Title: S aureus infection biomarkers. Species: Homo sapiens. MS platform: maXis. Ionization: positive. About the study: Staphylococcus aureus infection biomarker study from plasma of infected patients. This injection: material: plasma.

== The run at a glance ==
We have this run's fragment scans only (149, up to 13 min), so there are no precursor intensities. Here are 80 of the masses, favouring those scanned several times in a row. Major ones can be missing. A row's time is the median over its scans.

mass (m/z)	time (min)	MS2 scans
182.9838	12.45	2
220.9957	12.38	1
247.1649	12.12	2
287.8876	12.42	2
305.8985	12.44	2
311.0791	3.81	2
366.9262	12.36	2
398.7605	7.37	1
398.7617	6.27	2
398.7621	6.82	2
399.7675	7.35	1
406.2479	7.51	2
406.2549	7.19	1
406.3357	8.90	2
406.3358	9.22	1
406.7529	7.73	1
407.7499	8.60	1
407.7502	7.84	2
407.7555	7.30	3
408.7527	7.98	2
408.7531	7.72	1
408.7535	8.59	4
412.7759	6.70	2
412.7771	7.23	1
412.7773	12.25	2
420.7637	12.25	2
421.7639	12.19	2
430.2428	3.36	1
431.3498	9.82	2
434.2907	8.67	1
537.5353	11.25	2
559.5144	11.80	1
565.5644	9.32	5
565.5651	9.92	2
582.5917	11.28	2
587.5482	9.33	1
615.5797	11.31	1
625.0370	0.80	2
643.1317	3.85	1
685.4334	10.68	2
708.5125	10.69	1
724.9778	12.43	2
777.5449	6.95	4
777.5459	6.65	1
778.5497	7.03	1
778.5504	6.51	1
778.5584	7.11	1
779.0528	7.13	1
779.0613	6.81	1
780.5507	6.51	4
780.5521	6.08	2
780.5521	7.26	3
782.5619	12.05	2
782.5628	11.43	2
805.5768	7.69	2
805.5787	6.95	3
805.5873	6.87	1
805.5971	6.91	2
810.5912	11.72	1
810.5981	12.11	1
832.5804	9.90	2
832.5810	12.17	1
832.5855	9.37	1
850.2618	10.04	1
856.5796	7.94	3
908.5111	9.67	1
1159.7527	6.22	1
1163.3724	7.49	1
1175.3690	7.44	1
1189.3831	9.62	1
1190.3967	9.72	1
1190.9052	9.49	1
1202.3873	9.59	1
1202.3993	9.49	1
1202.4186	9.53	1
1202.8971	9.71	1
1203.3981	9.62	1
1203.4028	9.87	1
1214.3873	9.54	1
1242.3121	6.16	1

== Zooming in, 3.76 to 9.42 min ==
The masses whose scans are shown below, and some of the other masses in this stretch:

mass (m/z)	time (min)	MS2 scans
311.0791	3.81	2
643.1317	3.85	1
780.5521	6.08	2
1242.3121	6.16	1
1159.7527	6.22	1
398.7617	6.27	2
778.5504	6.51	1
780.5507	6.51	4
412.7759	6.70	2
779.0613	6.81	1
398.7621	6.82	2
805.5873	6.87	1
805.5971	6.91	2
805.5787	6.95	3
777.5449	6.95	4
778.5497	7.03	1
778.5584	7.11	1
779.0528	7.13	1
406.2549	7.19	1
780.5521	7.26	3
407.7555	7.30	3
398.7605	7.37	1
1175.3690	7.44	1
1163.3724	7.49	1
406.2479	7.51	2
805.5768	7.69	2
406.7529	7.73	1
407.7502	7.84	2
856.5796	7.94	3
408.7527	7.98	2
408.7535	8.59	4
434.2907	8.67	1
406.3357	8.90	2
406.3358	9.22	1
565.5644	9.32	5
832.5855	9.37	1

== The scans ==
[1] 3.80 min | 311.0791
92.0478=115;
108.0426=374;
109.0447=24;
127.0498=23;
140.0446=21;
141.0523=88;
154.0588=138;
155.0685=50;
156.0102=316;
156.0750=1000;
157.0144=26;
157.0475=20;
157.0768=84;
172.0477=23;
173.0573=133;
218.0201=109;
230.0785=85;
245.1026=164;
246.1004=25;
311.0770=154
Likely Sulfadimethoxine, COc1cc(NS(=O)(=O)c2ccc(N)cc2)nc(OC)n1 (C12H14N4O4S, [M+H]+). Class: Benzene and substituted derivatives.
Candidates for C12H14N4O4S [M+H]+, with the chance of each:
  Sulfadimethoxine, COc1cc(NS(=O)(=O)c2ccc(N)cc2)nc(OC)n1 (0.78)
  sulphamoprine, COc1cc(OC)nc(NS(=O)(=O)c2ccc(N)cc2)n1 (0.09)
  Sulfadoxine, COc1ncnc(NS(=O)(=O)c2ccc(N)cc2)c1OC (0.05)
  none of these (0.08)
Peaks:
  92.0478 C6H6N+ from *c1ccc(N)cc1
  156.0102 C6H6NO2S+ from *S(=O)(=O)c1ccc(N)cc1
  156.0750 C6H10N3O2+ from *Nc1cc(OC)nc(OC)n1
  245.1026 C12H13N4O2+ (H2O2S lost)
  311.0770 C12H15N4O4S+ (precursor)

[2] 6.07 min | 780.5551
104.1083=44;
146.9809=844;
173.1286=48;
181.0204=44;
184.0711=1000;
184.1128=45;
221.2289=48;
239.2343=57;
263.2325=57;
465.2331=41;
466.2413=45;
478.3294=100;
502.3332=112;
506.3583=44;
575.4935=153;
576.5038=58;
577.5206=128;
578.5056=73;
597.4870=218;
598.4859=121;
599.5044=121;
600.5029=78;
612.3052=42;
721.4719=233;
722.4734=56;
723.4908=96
Tentative composition C42H80NNaO8P+. Class: Glycerophospholipids.
Peaks:
  184.1128 C13H14N+
  239.2343 C16H31O+
  263.2325 C16H32NaO+
  465.2331 C23H39NaO6P+
  577.5206 C37H69O4+
  600.5029 C33H72NNaO4P+
  721.4719 C39H71NaO8P+ (C3H9N lost)
  723.4908 C39H73NaO8P+ (C3H7N lost)

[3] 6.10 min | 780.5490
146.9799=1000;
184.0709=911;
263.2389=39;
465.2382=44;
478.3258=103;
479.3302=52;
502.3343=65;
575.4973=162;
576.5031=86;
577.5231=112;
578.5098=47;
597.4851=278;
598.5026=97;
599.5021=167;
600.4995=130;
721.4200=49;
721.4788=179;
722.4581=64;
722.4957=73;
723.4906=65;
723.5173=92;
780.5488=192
Tentative composition C44H79NO8P+. Class: Glycerophospholipids.
Peaks:
  465.2382 C25H38O6P+
  478.3258 C24H49NO6P+
  578.5098 C36H68NO4+
  599.5021 C39H67O4+
  600.4995 C38H66NO4+
  721.4788 C41H70O8P+ (C3H9N lost)
  723.4906 C41H72O8P+ (C3H7N lost)
  780.5488 C44H79NO8P+ (precursor)

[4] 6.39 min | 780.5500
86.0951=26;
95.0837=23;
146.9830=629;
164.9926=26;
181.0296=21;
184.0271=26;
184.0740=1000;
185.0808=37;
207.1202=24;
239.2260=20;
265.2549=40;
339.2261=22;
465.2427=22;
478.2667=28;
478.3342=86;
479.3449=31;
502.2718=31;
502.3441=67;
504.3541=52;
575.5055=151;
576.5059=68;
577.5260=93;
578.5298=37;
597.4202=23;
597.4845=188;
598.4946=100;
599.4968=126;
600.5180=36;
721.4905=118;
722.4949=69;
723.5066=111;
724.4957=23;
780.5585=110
A weak lead: PC 36:5, C44H78NO8P, [M+H]+.
Peaks:
  575.5055 C37H67O4+
  577.5260 C34H74O4P+
  780.5585 C44H79NO8P+ (precursor)

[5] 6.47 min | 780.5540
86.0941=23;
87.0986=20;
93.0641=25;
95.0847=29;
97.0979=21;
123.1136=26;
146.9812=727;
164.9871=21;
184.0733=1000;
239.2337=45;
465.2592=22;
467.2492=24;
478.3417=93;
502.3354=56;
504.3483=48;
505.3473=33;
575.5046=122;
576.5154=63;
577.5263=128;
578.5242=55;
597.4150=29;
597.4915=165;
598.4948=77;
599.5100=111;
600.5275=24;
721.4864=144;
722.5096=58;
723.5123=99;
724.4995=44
Tentative composition C42H80NNaO8P+. Class: Glycerophospholipids.
Peaks:
  239.2337 C16H31O+
  575.5046 C37H67O4+

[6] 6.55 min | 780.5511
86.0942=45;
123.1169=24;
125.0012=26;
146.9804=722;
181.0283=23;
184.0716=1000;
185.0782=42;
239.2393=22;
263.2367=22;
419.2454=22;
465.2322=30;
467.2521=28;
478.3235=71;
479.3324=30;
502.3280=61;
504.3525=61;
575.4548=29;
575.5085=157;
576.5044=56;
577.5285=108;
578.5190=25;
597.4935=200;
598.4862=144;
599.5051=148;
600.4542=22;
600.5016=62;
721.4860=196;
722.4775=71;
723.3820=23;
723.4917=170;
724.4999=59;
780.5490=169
Tentative composition C42H80NNaO8P+. Class: Glycerophospholipids.
Peaks:
  185.0782 C7H14NaO4+
  599.5051 C39H67O4+
  722.4775 C38H70NNaO8P+ (C4H10 lost)
  723.4917 C39H73NaO8P+ (C3H7N lost)
  780.5490 C42H80NNaO8P+ (precursor)

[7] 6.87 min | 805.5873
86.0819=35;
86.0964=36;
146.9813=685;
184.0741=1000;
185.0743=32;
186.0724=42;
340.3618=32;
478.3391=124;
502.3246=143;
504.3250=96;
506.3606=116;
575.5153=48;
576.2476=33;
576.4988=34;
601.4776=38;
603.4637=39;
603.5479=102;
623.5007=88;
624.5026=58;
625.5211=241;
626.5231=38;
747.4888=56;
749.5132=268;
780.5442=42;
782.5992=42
A weak lead: SM 41:7;O3, C46H81N2O7P, [M+H]+.
Peaks:
  502.3246 C26H49NO6P+
  506.3606 C26H53NO6P+
  749.5132 C42H74N2O7P+ (C4H8 lost)

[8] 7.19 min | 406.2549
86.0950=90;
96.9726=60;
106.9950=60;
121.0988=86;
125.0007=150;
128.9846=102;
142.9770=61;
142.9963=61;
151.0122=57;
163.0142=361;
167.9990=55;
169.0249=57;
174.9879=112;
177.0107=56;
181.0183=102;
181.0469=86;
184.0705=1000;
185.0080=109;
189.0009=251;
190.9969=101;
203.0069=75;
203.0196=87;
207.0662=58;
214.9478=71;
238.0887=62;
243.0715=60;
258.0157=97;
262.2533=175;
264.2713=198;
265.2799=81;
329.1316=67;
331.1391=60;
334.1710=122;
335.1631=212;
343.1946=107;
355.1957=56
Low-mass fragments fit 142.9963 C5H3O5+, 86.0950 C5H12N+. Formula: undetermined. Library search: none.

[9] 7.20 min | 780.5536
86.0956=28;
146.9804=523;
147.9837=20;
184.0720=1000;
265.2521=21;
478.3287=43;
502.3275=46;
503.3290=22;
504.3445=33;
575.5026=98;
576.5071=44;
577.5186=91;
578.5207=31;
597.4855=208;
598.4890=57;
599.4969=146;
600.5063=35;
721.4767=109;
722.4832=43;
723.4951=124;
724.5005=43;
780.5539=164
Tentative composition C42H80NNaO8P+. Class: Glycerophospholipids.
Peaks:
  721.4767 C39H71NaO8P+ (C3H9N lost)
  723.4951 C39H73NaO8P+ (C3H7N lost)
  780.5539 C42H80NNaO8P+ (precursor)

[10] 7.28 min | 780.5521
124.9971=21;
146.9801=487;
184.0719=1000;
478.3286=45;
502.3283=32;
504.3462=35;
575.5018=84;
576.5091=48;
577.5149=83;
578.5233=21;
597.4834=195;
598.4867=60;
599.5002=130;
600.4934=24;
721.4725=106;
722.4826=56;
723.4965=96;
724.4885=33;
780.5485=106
Tentative composition C42H80NNaO8P+. Class: Glycerophospholipids.
Peaks:
  721.4725 C39H71NaO8P+ (C3H9N lost)
  723.4965 C39H73NaO8P+ (C3H7N lost)
  780.5485 C42H80NNaO8P+ (precursor)

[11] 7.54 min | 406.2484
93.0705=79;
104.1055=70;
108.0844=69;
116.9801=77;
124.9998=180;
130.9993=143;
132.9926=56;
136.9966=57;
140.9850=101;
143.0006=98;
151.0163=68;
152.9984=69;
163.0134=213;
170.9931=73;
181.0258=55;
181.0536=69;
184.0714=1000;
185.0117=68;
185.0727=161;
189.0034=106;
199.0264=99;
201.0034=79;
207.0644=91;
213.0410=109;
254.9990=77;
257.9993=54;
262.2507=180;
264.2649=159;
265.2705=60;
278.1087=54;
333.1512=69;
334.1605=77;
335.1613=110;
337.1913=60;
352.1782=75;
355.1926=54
Low-mass fragments fit 104.1055 C5H14NO+, 93.0705 C7H9+. Formula: undetermined. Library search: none.

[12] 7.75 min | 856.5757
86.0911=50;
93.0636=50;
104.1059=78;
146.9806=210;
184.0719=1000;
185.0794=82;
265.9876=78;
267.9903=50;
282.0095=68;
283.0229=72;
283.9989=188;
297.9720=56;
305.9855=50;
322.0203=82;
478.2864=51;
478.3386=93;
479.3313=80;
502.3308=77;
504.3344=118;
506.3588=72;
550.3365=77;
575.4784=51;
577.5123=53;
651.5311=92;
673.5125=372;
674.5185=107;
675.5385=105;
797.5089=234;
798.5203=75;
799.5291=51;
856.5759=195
Tentative composition C48H84NNaO8P+. This ion alone may not settle the call.
Peaks:
  104.1059 C5H14NO+
  797.5089 C45H75NaO8P+ (C3H9N lost)
  799.5291 C45H77NaO8P+ (C3H7N lost)
  856.5759 C48H84NNaO8P+ (precursor)

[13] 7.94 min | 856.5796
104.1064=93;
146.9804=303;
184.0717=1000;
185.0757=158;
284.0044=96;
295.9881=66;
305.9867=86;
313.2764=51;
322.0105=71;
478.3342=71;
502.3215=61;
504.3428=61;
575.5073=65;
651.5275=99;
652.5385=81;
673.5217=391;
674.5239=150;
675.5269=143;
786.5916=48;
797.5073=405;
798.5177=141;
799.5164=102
The ion is C48H84NNaO8P+. Class: Glycerophospholipids. This ion alone may not settle the call.
Peaks:
  104.1064 C5H14NO+
  502.3215 C24H50NNaO6P+
  797.5073 C45H75NaO8P+ (C3H9N lost)
  799.5164 C45H77NaO8P+ (C3H7N lost)

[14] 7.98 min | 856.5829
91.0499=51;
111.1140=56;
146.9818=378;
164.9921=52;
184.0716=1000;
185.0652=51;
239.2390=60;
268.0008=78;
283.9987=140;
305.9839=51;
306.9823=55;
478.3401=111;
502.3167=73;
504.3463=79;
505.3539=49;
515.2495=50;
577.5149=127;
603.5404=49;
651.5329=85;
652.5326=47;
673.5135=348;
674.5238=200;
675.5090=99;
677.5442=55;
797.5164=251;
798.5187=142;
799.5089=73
Tentative composition C50H83NO8P+.
Peaks:
  268.0008 C10H7NO6P+
  577.5149 C37H69O4+
  797.5164 C47H74O8P+ (C3H9N lost)

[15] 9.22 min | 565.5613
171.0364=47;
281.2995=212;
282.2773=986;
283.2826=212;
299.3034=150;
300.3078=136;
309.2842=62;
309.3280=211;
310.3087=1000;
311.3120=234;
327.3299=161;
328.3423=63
Likely N-[2-(hexadecanoylamino)ethyl]octadecanamide, CCCCCCCCCCCCCCCCCC(=O)NCCNC(=O)CCCCCCCCCCCCCCC or a close isomer (C36H72N2O2, [M+H]+). Class: Fatty Acyls.
Peaks:
  282.2773 C18H36NO+
  299.3034 C18H39N2O+
  309.3280 C20H41N2+
  310.3087 C20H40NO+

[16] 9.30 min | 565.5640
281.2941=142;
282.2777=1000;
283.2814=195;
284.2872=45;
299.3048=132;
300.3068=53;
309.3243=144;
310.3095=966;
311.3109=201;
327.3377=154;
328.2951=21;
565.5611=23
Likely N-[2-(hexadecanoylamino)ethyl]octadecanamide, CCCCCCCCCCCCCCCCCC(=O)NCCNC(=O)CCCCCCCCCCCCCCC or a close isomer (C36H72N2O2, [M+H]+). Class: Fatty Acyls.
Peaks:
  281.2941 C18H37N2+
  282.2777 C18H36NO+
  299.3048 C18H39N2O+
  309.3243 C20H41N2+
  310.3095 C20H40NO+
  327.3377 C20H43N2O+
  565.5611 C36H73N2O2+ (precursor)

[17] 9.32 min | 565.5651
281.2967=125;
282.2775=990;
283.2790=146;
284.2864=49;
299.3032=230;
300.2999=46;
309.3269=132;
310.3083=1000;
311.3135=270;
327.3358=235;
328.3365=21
Likely N-[2-(hexadecanoylamino)ethyl]octadecanamide, CCCCCCCCCCCCCCCCCC(=O)NCCNC(=O)CCCCCCCCCCCCCCC or a close isomer (C36H72N2O2, [M+H]+). Class: Fatty Acyls.
Peaks:
  281.2967 C18H37N2+
  282.2775 C18H36NO+
  299.3032 C18H39N2O+
  309.3269 C20H41N2+
  310.3083 C20H40NO+
  327.3358 C20H43N2O+

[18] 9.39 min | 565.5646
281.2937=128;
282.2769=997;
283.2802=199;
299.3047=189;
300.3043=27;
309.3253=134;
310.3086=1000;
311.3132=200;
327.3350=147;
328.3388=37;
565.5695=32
Likely N-[2-(hexadecanoylamino)ethyl]octadecanamide, CCCCCCCCCCCCCCCCCC(=O)NCCNC(=O)CCCCCCCCCCCCCCC or a close isomer (C36H72N2O2, [M+H]+). Class: Fatty Acyls.
Peaks:
  281.2937 C18H37N2+
  282.2769 C18H36NO+
  299.3047 C18H39N2O+
  309.3253 C20H41N2+
  310.3086 C20H40NO+
  327.3350 C20H43N2O+
  565.5695 C36H73N2O2+ (precursor)

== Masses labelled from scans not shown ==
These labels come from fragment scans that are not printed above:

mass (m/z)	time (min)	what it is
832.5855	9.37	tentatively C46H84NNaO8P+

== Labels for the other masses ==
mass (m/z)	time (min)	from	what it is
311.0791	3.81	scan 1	likely Sulfadimethoxine, C12H14N4O4S [M+H]+, often an added standard
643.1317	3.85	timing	probably [2M+Na]+ of the molecule that gives 311.0791 (likely Sulfadimethoxine), often an added standard
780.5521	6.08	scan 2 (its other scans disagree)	tentatively C42H80NNaO8P+
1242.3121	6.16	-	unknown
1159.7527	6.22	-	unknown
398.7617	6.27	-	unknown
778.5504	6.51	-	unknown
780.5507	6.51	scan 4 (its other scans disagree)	tentatively PC 36:5, C44H78NO8P [M+H]+
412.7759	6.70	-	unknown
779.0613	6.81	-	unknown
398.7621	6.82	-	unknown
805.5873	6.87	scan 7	tentatively SM 41:7;O3, C46H81N2O7P [M+H]+
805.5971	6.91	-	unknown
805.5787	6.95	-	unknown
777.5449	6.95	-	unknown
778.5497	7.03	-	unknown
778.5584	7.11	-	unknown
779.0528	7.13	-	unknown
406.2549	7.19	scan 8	unknown
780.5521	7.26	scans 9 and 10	tentatively C42H80NNaO8P+
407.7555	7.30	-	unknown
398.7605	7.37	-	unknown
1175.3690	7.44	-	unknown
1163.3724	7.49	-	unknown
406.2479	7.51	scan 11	unknown
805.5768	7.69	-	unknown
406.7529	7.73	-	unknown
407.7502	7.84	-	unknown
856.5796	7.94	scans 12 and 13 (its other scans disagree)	tentatively C48H84NNaO8P+
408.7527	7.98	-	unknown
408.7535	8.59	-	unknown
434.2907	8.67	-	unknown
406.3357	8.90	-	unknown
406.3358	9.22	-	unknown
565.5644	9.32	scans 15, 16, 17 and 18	likely N-[2-(hexadecanoylamino)ethyl]octadecanamide or an isomer, C36H72N2O2 [M+H]+, usually a lab contaminant

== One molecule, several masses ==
- At 3.81 min, 2 masses probably come from one molecule, likely Sulfadimethoxine (C12H14N4O4S), often an added standard: 311.0791 [M+H]+ and 643.1317 [2M+Na]+.